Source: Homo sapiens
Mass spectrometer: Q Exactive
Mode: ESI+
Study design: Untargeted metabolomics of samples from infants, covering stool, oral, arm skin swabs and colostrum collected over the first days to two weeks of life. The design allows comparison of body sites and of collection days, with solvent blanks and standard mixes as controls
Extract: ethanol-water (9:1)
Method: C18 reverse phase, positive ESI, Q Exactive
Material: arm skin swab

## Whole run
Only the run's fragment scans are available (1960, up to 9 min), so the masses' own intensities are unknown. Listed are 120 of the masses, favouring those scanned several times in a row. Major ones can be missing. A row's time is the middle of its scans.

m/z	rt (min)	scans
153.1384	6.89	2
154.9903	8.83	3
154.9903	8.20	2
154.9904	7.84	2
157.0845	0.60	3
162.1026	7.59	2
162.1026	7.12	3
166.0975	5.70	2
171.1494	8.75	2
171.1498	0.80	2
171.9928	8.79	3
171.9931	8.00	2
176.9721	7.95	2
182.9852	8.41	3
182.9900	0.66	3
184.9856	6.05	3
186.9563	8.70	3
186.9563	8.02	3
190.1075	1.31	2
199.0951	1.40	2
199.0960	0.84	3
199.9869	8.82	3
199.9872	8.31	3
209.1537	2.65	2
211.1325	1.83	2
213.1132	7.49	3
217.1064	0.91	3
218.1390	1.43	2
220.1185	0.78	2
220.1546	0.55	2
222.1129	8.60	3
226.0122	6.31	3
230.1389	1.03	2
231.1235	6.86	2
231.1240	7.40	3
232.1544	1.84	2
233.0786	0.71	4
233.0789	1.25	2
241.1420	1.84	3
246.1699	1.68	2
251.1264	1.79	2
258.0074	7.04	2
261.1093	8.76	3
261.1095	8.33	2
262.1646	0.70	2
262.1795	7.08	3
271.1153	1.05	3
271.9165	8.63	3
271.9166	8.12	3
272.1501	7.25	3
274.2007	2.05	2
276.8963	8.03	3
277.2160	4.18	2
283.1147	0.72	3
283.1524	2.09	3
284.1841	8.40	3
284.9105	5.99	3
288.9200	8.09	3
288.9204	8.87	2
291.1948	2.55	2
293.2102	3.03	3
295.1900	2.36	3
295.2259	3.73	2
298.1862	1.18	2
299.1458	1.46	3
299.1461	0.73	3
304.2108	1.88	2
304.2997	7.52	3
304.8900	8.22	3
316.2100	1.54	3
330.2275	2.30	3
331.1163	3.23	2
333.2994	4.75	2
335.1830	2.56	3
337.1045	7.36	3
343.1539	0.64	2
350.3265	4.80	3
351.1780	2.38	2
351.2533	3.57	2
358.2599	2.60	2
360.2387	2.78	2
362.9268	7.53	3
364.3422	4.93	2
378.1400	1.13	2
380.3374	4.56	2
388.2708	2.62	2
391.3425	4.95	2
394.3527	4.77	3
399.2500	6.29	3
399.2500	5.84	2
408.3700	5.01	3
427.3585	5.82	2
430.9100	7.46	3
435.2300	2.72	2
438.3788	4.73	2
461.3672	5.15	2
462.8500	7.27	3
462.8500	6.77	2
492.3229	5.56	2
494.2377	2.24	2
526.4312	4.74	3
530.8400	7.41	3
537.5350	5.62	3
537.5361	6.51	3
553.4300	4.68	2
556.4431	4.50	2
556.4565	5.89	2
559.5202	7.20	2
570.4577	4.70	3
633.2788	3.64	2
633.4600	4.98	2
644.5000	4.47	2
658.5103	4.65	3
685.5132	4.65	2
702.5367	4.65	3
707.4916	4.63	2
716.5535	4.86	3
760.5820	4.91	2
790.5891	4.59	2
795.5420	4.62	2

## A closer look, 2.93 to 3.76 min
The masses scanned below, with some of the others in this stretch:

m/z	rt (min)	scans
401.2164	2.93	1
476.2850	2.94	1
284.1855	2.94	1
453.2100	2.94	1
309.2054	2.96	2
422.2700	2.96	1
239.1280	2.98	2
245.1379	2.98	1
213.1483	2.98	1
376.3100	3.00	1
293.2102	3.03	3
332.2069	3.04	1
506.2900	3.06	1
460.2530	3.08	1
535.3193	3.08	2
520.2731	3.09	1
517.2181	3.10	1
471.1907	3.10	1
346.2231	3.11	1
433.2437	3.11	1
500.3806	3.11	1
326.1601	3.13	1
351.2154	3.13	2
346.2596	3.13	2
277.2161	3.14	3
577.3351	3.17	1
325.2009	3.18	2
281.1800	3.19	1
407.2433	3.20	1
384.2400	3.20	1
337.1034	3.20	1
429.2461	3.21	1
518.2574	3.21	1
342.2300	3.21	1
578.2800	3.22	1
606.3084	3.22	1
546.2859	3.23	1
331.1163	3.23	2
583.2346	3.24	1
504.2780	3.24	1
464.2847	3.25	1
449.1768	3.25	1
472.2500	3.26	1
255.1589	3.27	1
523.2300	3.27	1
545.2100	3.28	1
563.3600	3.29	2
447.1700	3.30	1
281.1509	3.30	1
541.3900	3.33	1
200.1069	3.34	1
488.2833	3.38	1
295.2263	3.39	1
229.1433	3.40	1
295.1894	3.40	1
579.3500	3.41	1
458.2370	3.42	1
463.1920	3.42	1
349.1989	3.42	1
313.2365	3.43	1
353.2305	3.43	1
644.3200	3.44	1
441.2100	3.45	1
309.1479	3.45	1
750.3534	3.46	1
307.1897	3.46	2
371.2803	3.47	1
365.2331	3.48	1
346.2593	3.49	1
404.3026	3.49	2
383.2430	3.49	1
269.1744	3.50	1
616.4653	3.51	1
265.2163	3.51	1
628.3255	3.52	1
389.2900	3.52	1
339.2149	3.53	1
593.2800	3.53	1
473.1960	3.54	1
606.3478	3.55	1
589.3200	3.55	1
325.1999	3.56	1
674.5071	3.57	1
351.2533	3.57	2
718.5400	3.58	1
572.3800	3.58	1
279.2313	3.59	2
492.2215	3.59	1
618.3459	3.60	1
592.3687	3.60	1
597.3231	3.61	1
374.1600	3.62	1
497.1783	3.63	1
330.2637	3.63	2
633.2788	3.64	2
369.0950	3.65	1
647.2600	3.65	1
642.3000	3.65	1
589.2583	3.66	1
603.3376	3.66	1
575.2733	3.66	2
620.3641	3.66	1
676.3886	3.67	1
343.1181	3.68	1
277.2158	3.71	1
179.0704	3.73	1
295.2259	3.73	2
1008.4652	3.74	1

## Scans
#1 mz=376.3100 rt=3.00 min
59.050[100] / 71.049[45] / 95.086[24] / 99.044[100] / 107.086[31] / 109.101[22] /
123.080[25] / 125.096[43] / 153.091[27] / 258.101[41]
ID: Fragments with one fitting formula: 109.101 C8H13+, 107.086 C8H11+, 95.086 C7H11+, 71.049 C4H7O+, 59.050 C3H7O+.

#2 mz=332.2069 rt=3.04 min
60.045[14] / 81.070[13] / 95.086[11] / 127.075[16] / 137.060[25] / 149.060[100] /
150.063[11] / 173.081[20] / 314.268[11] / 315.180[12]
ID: Ion C16H30NO6+, likely [M+NH4]+ of C16H26O6; structure open.
Fragment ions: 81.070 = C6H9+; 95.086 = C7H11+; 127.075 = C7H11O2+; 137.060 = C8H9O2+; 149.060 = C9H9O2+; 173.081 = C8H13O4+; 315.180 = C16H27O6+ (NH3 lost)

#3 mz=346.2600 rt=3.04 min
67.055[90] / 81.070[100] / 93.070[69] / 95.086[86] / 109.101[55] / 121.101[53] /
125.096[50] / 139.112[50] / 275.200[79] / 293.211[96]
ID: Ion C18H36NO5+, likely [M+NH4]+ of C18H32O5; structure open.
Fragment ions: 67.055 = C5H7+; 81.070 = C6H9+; 93.070 = C7H9+; 95.086 = C7H11+; 109.101 = C8H13+; 121.101 = C9H13+; 125.096 = C8H13O+; 139.112 = C9H15O+; 275.200 = C18H27O2+; 293.211 = C18H29O3+ (2 H2O + NH3 lost)

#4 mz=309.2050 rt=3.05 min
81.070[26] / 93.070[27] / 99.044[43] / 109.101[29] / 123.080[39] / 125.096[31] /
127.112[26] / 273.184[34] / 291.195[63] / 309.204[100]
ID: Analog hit: FA 18:3;O2 | [M+H-H2O]+ | delta +15.9949 | +O. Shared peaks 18, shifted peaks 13. That gives C18H29O4+. The formula is firmer than the structure.
Fragment ions: 81.070 = C6H9+; 93.070 = C7H9+; 99.044 = C5H7O2+; 109.101 = C8H13+; 123.080 = C8H11O+; 125.096 = C8H13O+; 291.195 = C18H27O3+ (H2O lost); 309.204 = precursor

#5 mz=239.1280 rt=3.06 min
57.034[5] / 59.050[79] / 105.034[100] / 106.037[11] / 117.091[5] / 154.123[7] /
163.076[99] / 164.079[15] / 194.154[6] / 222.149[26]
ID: Ion C13H19O4+, likely [M+H]+ of C13H18O4; structure open.
Fragment ions: 57.034 = C3H5O+; 59.050 = C3H7O+; 105.034 = C7H5O+; 117.091 = C6H13O2+; 163.076 = C10H11O2+ (C3H8O2 lost)
Possible structures for C13H18O4 [M+H]+ (probability): 1-(2-hydroxypropoxy)propan-2-yl benzoate, CC(O)COCC(C)OC(=O)c1ccccc1 0.10; not listed 0.90

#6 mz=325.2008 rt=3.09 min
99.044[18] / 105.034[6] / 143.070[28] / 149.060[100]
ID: Composition C18H29O5+; not identified further.
Fragment ions: 99.044 = C5H7O2+; 105.034 = C7H5O+; 143.070 = C7H11O3+; 149.060 = C9H9O2+

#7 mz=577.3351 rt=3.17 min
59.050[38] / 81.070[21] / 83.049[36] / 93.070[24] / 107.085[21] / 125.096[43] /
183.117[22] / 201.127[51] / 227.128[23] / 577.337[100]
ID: Composition C32H49O9+; not identified further.
Fragment ions: 59.050 = C3H7O+; 81.070 = C6H9+; 83.049 = C5H7O+; 93.070 = C7H9+; 107.085 = C8H11+; 125.096 = C8H13O+; 183.117 = C14H15+; 201.127 = C14H17O+; 227.128 = C12H19O4+; 577.337 = precursor

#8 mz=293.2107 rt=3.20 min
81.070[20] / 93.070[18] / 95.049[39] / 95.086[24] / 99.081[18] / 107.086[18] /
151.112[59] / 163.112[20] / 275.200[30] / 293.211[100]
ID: Composition C18H29O3+; not identified further.
Fragment ions: 81.070 = C6H9+; 93.070 = C7H9+; 95.049 = C6H7O+; 95.086 = C7H11+; 99.081 = C6H11O+; 107.086 = C8H11+; 151.112 = C10H15O+; 163.112 = C11H15O+; 275.200 = C18H27O2+ (H2O lost); 293.211 = precursor

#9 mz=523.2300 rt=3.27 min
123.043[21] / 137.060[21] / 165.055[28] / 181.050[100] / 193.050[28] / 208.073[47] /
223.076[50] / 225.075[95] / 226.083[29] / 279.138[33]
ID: Unassigned.

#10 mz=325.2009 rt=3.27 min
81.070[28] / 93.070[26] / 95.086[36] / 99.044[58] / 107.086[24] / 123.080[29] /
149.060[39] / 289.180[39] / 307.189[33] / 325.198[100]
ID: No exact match. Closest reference: FA 18:2;O3 ([M+H-2H2O]+ 293.2111), shifted by +31.9898 (+O2). 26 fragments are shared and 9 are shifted. Ion formula C18H29O5+. Treat the relationship as a lead only.
Fragment ions: 81.070 = C6H9+; 93.070 = C7H9+; 95.086 = C7H11+; 99.044 = C5H7O2+; 107.086 = C8H11+; 123.080 = C8H11O+; 149.060 = C9H9O2+; 289.180 = C18H25O3+ (2 H2O lost); 307.189 = C18H27O4+ (H2O lost); 325.198 = precursor

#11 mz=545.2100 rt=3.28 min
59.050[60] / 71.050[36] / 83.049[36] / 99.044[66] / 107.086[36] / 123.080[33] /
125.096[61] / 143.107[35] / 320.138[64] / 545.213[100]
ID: Fragments with one fitting formula: 107.086 C8H11+, 71.050 C4H7O+, 59.050 C3H7O+.

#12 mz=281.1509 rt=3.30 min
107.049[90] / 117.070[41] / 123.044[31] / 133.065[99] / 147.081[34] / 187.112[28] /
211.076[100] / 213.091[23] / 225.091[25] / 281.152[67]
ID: Fragments with one fitting formula: 117.070 C9H9+.

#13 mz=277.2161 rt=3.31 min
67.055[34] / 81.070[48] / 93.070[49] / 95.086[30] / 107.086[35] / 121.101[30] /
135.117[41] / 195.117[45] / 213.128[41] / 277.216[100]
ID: Composition C18H29O2+; not identified further.
Fragment ions: 67.055 = C5H7+; 81.070 = C6H9+; 93.070 = C7H9+; 95.086 = C7H11+; 107.086 = C8H11+; 121.101 = C9H13+; 135.117 = C10H15+; 277.216 = precursor

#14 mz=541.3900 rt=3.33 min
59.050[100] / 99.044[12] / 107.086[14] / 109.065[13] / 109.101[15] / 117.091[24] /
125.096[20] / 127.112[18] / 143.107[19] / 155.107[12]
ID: Tentative formulas, best first: C34H53O5+ 0.54. If C34H53O5+: assigned ions: 155.107 C9H15O2+, 143.107 C8H15O2+, 127.112 C8H15O+, 125.096 C8H13O+, 117.091 C6H13O2+, 109.101 C8H13+, 109.065 C7H9O+, 107.086 C8H11+, 99.044 C5H7O2+, 59.050 C3H7O+.

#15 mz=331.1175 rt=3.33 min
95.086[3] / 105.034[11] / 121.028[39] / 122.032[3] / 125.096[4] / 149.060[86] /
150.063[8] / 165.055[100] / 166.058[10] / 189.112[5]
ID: Ion C18H19O6+, likely [M+H]+ of C18H18O6; structure open.
Fragment ions: 105.034 = C7H5O+; 121.028 = C7H5O2+; 125.096 = C8H13O+; 149.060 = C9H9O2+; 165.055 = C9H9O3+
Possible structures for C18H18O6 [M+H]+ (probability): O=C(OCCOCCOC(=O)c1ccc(O)cc1)c1ccccc1 (in silico) 0.15; O=C(OCCOCCOC(=O)c1ccccc1O)c1ccccc1 (in silico) 0.03; not listed 0.82

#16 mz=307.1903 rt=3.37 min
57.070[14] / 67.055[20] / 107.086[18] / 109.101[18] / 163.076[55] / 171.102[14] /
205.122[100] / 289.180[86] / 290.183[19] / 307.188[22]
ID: Composition C18H27O4+; not identified further.
Fragment ions: 57.070 = C4H9+; 67.055 = C5H7+; 107.086 = C8H11+; 109.101 = C8H13+; 163.076 = C10H11O2+; 171.102 = C9H15O3+; 205.122 = C13H17O2+; 289.180 = C18H25O3+ (H2O lost); 307.188 = precursor

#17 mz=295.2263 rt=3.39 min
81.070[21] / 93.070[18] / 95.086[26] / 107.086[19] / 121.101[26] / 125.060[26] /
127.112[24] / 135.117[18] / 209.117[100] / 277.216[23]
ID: Composition C18H31O3+; not identified further.
Fragment ions: 81.070 = C6H9+; 93.070 = C7H9+; 95.086 = C7H11+; 107.086 = C8H11+; 121.101 = C9H13+; 125.060 = C7H9O2+; 127.112 = C8H15O+; 135.117 = C10H15+; 209.117 = C12H17O3+ (C6H14 lost); 277.216 = C18H29O2+ (H2O lost)

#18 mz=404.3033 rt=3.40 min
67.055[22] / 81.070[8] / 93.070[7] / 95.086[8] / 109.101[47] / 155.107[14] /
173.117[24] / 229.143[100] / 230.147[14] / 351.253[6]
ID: Ion C21H42NO6+, likely [M+NH4]+ of C21H38O6; structure open.
Fragment ions: 67.055 = C5H7+; 81.070 = C6H9+; 93.070 = C7H9+; 95.086 = C7H11+; 109.101 = C8H13+; 155.107 = C9H15O2+; 173.117 = C9H17O3+; 229.143 = C12H21O4+; 351.253 = C21H35O4+ (2 H2O + NH3 lost)

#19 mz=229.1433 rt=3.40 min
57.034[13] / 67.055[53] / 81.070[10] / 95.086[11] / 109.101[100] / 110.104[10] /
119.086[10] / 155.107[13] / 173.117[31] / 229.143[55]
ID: Ion C12H21O4+, likely [M+H]+ of C12H20O4; structure open.
Fragment ions: 57.034 = C3H5O+; 67.055 = C5H7+; 81.070 = C6H9+; 95.086 = C7H11+; 109.101 = C8H13+; 119.086 = C9H11+; 155.107 = C9H15O2+ (C3H6O2 lost); 173.117 = C9H17O3+ (C3H4O lost); 229.143 = precursor

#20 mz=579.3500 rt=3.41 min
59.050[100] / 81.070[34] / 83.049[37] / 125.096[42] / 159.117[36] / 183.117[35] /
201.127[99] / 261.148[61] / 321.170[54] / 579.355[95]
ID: Composition C32H51O9+; not identified further.
Fragment ions: 59.050 = C3H7O+; 81.070 = C6H9+; 83.049 = C5H7O+; 125.096 = C8H13O+; 159.117 = C12H15+; 183.117 = C14H15+; 201.127 = C14H17O+; 261.148 = C16H21O3+; 321.170 = C18H25O5+; 579.355 = precursor

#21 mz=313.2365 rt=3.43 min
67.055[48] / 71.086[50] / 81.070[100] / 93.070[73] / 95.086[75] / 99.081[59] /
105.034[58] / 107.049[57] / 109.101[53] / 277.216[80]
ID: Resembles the [M+H]+ spectrum of Nephromopsic acid (CCCCCCCCCCCCCC1OC(=O)C(C)C1C(=O)O, m/z 327.2530); the precursor differs by -CH2. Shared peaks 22, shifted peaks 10. Formula C18H32O4, [M+H]+. The scaffold is a hypothesis.
Fragment ions: 67.055 = C5H7+; 71.086 = C5H11+; 81.070 = C6H9+; 93.070 = C7H9+; 95.086 = C7H11+; 109.101 = C8H13+; 277.216 = C18H29O2+ (2 H2O lost)

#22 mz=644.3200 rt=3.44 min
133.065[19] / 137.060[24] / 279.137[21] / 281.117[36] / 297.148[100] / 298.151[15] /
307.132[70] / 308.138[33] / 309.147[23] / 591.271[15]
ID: No annotation.

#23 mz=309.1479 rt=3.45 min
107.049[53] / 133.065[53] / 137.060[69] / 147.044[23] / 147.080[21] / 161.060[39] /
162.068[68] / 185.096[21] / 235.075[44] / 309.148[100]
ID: Composition C20H21O3+; not identified further.
Fragment ions: 107.049 = C7H7O+; 133.065 = C9H9O+; 137.060 = C8H9O2+; 147.044 = C9H7O2+; 147.080 = C10H11O+; 161.060 = C10H9O2+; 162.068 = C10H10O2+•; 185.096 = C13H13O+; 235.075 = C16H11O2+ (C4H10O lost); 309.148 = precursor

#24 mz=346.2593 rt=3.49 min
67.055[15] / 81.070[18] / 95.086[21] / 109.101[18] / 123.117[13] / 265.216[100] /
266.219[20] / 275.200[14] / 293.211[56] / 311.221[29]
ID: Ion C18H36NO5+, likely [M+NH4]+ of C18H32O5; structure open.
Fragment ions: 67.055 = C5H7+; 81.070 = C6H9+; 95.086 = C7H11+; 109.101 = C8H13+; 123.117 = C9H15+; 265.216 = C17H29O2+; 275.200 = C18H27O2+; 293.211 = C18H29O3+ (2 H2O + NH3 lost); 311.221 = C18H31O4+ (H2O + NH3 lost)

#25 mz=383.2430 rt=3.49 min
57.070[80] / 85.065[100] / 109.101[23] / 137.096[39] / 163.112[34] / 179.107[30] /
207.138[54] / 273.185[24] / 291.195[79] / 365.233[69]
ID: Composition C21H35O6+; not identified further.
Fragment ions: 57.070 = C4H9+; 85.065 = C5H9O+; 109.101 = C8H13+; 137.096 = C9H13O+; 163.112 = C11H15O+; 179.107 = C11H15O2+; 207.138 = C13H19O2+; 273.185 = C18H25O2+; 291.195 = C18H27O3+ (C3H8O3 lost); 365.233 = C21H33O5+ (H2O lost)

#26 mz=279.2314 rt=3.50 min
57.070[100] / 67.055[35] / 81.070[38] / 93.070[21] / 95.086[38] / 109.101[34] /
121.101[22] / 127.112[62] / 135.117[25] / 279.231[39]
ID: Composition C18H31O2+; not identified further.
Fragment ions: 57.070 = C4H9+; 67.055 = C5H7+; 81.070 = C6H9+; 93.070 = C7H9+; 95.086 = C7H11+; 109.101 = C8H13+; 121.101 = C9H13+; 127.112 = C8H15O+; 135.117 = C10H15+; 279.231 = precursor

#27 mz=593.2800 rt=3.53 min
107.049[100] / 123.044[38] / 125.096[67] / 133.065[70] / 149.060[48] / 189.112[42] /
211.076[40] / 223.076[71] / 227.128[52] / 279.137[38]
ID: Tentative formulas, best first: C27H45O14+ 0.49.

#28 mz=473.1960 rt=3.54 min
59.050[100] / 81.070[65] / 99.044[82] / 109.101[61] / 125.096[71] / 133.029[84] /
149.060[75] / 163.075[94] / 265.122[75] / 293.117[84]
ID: Best ion formula, uncertain: C29H29O6+. This scan alone may not settle the call.
Fragment ions: 59.050 = C3H7O+; 81.070 = C6H9+; 99.044 = C5H7O2+; 109.101 = C8H13+; 125.096 = C8H13O+; 133.029 = C8H5O2+; 149.060 = C9H9O2+; 163.075 = C10H11O2+; 265.122 = C18H17O2+; 293.117 = C19H17O3+

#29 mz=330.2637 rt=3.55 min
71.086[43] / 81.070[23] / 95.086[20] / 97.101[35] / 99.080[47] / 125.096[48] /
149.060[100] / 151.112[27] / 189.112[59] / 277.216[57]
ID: Ion C18H36NO4+, likely [M+NH4]+ of C18H32O4; structure open.
Fragment ions: 71.086 = C5H11+; 81.070 = C6H9+; 95.086 = C7H11+; 97.101 = C7H13+; 99.080 = C6H11O+; 125.096 = C8H13O+; 149.060 = C9H9O2+; 151.112 = C10H15O+; 189.112 = C9H17O4+; 277.216 = C18H29O2+ (2 H2O + NH3 lost)

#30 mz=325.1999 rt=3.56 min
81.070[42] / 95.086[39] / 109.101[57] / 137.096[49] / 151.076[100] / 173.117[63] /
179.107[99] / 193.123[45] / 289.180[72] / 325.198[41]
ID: Composition C18H29O5+; not identified further.
Fragment ions: 81.070 = C6H9+; 95.086 = C7H11+; 109.101 = C8H13+; 137.096 = C9H13O+; 151.076 = C9H11O2+; 173.117 = C9H17O3+; 179.107 = C11H15O2+; 193.123 = C12H17O2+; 289.180 = C18H25O3+ (2 H2O lost); 325.198 = precursor

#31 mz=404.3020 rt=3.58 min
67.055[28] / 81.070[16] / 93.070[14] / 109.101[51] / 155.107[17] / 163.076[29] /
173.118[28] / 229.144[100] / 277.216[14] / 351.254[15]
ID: Ion C21H42NO6+, likely [M+NH4]+ of C21H38O6; structure open.
Fragment ions: 67.055 = C5H7+; 81.070 = C6H9+; 93.070 = C7H9+; 109.101 = C8H13+; 155.107 = C9H15O2+; 163.076 = C10H11O2+; 173.118 = C9H17O3+; 229.144 = C12H21O4+; 277.216 = C18H29O2+; 351.254 = C21H35O4+ (2 H2O + NH3 lost)

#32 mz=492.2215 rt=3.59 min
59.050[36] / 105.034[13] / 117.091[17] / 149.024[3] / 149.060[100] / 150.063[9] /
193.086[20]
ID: Ion C25H34NO9+, likely [M+NH4]+ of C25H30O9; structure open.
Fragment ions: 59.050 = C3H7O+; 105.034 = C7H5O+; 117.091 = C6H13O2+; 149.060 = C9H9O2+; 193.086 = C11H13O3+

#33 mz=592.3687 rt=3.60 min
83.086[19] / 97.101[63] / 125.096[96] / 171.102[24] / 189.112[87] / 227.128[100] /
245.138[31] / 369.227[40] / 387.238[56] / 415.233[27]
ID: Ion C29H54NO11+, likely [M+NH4]+ of C29H50O11; structure open.
Fragment ions: 83.086 = C6H11+; 97.101 = C7H13+; 125.096 = C8H13O+; 171.102 = C9H15O3+; 189.112 = C9H17O4+; 227.128 = C12H19O4+; 245.138 = C12H21O5+; 369.227 = C20H33O6+; 387.238 = C20H35O7+; 415.233 = C21H35O8+

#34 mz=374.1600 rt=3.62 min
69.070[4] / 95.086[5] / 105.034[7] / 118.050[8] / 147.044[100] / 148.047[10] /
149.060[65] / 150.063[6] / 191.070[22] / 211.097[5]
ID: Ion C20H24NO6+, likely [M+NH4]+ of C20H20O6; structure open.
Fragment ions: 69.070 = C5H9+; 95.086 = C7H11+; 105.034 = C7H5O+; 147.044 = C9H7O2+; 149.060 = C9H9O2+; 191.070 = C11H11O3+; 211.097 = C11H15O4+

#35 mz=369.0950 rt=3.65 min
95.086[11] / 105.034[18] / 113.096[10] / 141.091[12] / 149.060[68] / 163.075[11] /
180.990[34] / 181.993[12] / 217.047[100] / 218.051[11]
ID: Ion C18H18NaO7+, likely [M+Na]+ of C18H18O7; structure open. This ion alone may not settle the call.
Fragment ions: 95.086 = C7H11+; 105.034 = C7H5O+; 113.096 = C7H13O+; 141.091 = C8H13O2+; 149.060 = C9H9O2+; 163.075 = C10H11O2+; 217.047 = C10H10NaO4+

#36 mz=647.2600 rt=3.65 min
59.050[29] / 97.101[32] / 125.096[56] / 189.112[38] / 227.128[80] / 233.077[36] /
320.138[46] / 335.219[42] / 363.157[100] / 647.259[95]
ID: Fragments with one fitting formula: 97.101 C7H13+, 59.050 C3H7O+.

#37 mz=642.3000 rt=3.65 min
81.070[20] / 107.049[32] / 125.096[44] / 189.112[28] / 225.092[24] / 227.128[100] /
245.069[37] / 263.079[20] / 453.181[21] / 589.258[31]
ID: Fragments with one fitting formula: 81.070 C6H9+.

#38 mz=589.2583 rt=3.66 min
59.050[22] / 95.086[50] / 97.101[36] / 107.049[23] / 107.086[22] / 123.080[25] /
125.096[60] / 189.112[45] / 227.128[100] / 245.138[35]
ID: Fragments with one fitting formula: 107.086 C8H11+, 97.101 C7H13+, 95.086 C7H11+, 59.050 C3H7O+.

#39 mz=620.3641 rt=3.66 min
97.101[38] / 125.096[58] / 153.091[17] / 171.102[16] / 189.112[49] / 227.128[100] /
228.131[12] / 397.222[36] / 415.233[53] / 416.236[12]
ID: Best ion formula, uncertain: C30H54NO12+.
Fragment ions: 97.101 = C7H13+; 125.096 = C8H13O+; 153.091 = C9H13O2+; 171.102 = C9H15O3+; 189.112 = C9H17O4+; 227.128 = C12H19O4+; 397.222 = C21H33O7+; 415.233 = C21H35O8+

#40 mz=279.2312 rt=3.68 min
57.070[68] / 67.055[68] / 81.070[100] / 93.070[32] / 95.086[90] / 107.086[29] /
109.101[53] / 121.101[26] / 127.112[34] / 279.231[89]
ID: Composition C18H31O2+; not identified further.
Fragment ions: 57.070 = C4H9+; 67.055 = C5H7+; 81.070 = C6H9+; 93.070 = C7H9+; 95.086 = C7H11+; 107.086 = C8H11+; 109.101 = C8H13+; 121.101 = C9H13+; 127.112 = C8H15O+; 279.231 = precursor

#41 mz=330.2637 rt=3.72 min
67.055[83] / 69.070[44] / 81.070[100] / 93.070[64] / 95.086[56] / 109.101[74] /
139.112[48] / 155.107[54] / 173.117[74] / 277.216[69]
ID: Ion C18H36NO4+, likely [M+NH4]+ of C18H32O4; structure open.
Fragment ions: 67.055 = C5H7+; 69.070 = C5H9+; 81.070 = C6H9+; 93.070 = C7H9+; 95.086 = C7H11+; 109.101 = C8H13+; 139.112 = C9H15O+; 155.107 = C9H15O2+; 173.117 = C9H17O3+; 277.216 = C18H29O2+ (2 H2O + NH3 lost)

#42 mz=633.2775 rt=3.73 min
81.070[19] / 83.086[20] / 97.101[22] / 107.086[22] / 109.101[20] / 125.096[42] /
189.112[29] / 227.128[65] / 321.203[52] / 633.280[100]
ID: Fragments with one fitting formula: 109.101 C8H13+, 107.086 C8H11+, 97.101 C7H13+, 83.086 C6H11+, 81.070 C6H9+.

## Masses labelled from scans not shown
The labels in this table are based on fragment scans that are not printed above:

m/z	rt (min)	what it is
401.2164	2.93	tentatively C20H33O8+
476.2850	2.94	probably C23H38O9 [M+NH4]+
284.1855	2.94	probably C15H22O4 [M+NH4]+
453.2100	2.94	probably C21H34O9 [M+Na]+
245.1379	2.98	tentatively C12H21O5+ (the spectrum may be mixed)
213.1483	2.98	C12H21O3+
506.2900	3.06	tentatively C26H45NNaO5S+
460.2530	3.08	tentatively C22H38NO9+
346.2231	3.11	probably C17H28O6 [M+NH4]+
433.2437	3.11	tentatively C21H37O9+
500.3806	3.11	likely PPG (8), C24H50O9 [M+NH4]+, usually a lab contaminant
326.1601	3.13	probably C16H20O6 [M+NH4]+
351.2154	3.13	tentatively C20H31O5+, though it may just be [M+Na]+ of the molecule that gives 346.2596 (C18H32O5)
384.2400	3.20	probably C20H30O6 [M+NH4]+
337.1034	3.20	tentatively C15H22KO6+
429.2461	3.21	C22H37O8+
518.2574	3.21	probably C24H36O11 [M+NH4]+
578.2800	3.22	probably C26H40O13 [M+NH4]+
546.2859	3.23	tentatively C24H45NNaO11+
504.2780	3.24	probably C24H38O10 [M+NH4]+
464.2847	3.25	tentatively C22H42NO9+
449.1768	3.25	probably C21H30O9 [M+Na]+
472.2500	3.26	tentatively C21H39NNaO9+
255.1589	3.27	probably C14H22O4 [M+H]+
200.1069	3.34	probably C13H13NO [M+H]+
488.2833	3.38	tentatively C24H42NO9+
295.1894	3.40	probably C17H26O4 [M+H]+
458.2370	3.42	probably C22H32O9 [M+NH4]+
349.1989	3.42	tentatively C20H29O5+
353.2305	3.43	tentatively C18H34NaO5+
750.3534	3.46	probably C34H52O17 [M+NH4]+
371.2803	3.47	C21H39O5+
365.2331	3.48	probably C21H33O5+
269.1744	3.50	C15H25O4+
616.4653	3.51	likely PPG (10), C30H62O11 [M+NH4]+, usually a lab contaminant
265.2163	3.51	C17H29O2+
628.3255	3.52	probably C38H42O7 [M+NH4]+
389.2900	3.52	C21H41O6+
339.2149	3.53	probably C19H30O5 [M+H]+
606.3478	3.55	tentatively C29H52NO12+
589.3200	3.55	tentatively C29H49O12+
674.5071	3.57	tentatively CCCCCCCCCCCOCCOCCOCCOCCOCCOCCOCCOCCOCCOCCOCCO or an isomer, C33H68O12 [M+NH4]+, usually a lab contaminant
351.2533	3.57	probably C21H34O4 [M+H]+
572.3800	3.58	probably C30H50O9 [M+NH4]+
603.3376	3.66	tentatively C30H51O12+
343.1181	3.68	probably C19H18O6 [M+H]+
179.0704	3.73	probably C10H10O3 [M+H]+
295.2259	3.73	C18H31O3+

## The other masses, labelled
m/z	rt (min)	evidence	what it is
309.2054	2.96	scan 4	C18H29O4+
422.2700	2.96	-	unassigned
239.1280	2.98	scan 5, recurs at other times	probably C13H18O4 [M+H]+ (perhaps background, or a peak's tail)
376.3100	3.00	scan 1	unassigned
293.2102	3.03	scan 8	C18H29O3+
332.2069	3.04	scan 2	probably C16H26O6 [M+NH4]+
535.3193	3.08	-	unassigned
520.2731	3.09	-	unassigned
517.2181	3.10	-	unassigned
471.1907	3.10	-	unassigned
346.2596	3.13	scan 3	probably C18H32O5 [M+NH4]+
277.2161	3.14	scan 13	C18H29O2+
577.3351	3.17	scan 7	C32H49O9+
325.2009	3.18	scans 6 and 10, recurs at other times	C18H29O5+ (perhaps background, or a peak's tail)
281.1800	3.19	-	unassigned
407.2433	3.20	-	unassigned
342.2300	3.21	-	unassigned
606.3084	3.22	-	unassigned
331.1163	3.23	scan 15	probably C18H18O6 [M+H]+
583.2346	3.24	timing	probably [M+Na]+ of the molecule that gives 578.2800 (C26H40O13)
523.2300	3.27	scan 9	unassigned
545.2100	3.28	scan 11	unassigned
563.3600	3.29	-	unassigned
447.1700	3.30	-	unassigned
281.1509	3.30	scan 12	unassigned
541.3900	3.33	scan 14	unassigned
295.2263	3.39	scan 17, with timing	probably [M+H-H2O]+ of the molecule that gives 313.2365 (C18H32O4)
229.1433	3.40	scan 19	probably C12H20O4 [M+H]+
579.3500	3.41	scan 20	C32H51O9+
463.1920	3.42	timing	probably [M+Na]+ of the molecule that gives 458.2370 (C22H32O9)
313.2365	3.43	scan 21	probably C18H32O4 [M+H]+
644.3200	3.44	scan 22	unassigned
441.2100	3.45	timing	probably [M+H]+ of the molecule that gives 458.2370 (C22H32O9)
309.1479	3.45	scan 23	C20H21O3+
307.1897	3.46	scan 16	C18H27O4+
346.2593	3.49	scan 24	probably C18H32O5 [M+NH4]+
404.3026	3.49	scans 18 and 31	probably C21H38O6 [M+NH4]+
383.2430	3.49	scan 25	C21H35O6+
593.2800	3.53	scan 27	unassigned
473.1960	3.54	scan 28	tentatively C29H29O6+
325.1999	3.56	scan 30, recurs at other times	C18H29O5+ (perhaps background, or a peak's tail)
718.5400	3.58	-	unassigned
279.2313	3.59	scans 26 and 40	C18H31O2+
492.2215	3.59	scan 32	probably C25H30O9 [M+NH4]+
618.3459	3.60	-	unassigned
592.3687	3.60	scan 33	probably C29H50O11 [M+NH4]+
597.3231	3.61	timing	probably [M+Na]+ of the molecule that gives 592.3687 (C29H50O11)
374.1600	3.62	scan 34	probably C20H20O6 [M+NH4]+
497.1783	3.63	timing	probably [M+Na]+ of the molecule that gives 492.2215 (C25H30O9)
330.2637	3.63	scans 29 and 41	probably C18H32O4 [M+NH4]+
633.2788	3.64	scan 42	unassigned
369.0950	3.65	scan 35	probably C18H18O7 [M+Na]+
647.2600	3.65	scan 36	unassigned
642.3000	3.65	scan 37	unassigned
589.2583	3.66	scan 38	unassigned
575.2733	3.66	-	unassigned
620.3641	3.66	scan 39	tentatively C30H54NO12+
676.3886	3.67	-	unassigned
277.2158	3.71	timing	probably [M+H-2H2O]+ of the molecule that gives 330.2637 (C18H32O4)
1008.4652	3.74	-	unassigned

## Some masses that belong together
- At 3.22 min, 2 masses probably come from one molecule, C26H40O13: 578.2800 [M+NH4]+ and 583.2346 [M+Na]+.
- At 3.42 min, 3 masses probably come from one molecule, C22H32O9: 458.2370 [M+NH4]+, 441.2100 [M+H]+ and 463.1920 [M+Na]+.
- At 3.43 min, 2 masses probably come from one molecule, C18H32O4: 313.2365 [M+H]+ and 295.2263 [M+H-H2O]+.
- At 3.59 min, 2 masses probably come from one molecule, C25H30O9: 492.2215 [M+NH4]+ and 497.1783 [M+Na]+.
- At 3.60 min, 2 masses probably come from one molecule, C29H50O11: 592.3687 [M+NH4]+ and 597.3231 [M+Na]+.
- At 3.63 min, 2 masses probably come from one molecule, C18H32O4: 330.2637 [M+NH4]+ and 277.2158 [M+H-2H2O]+.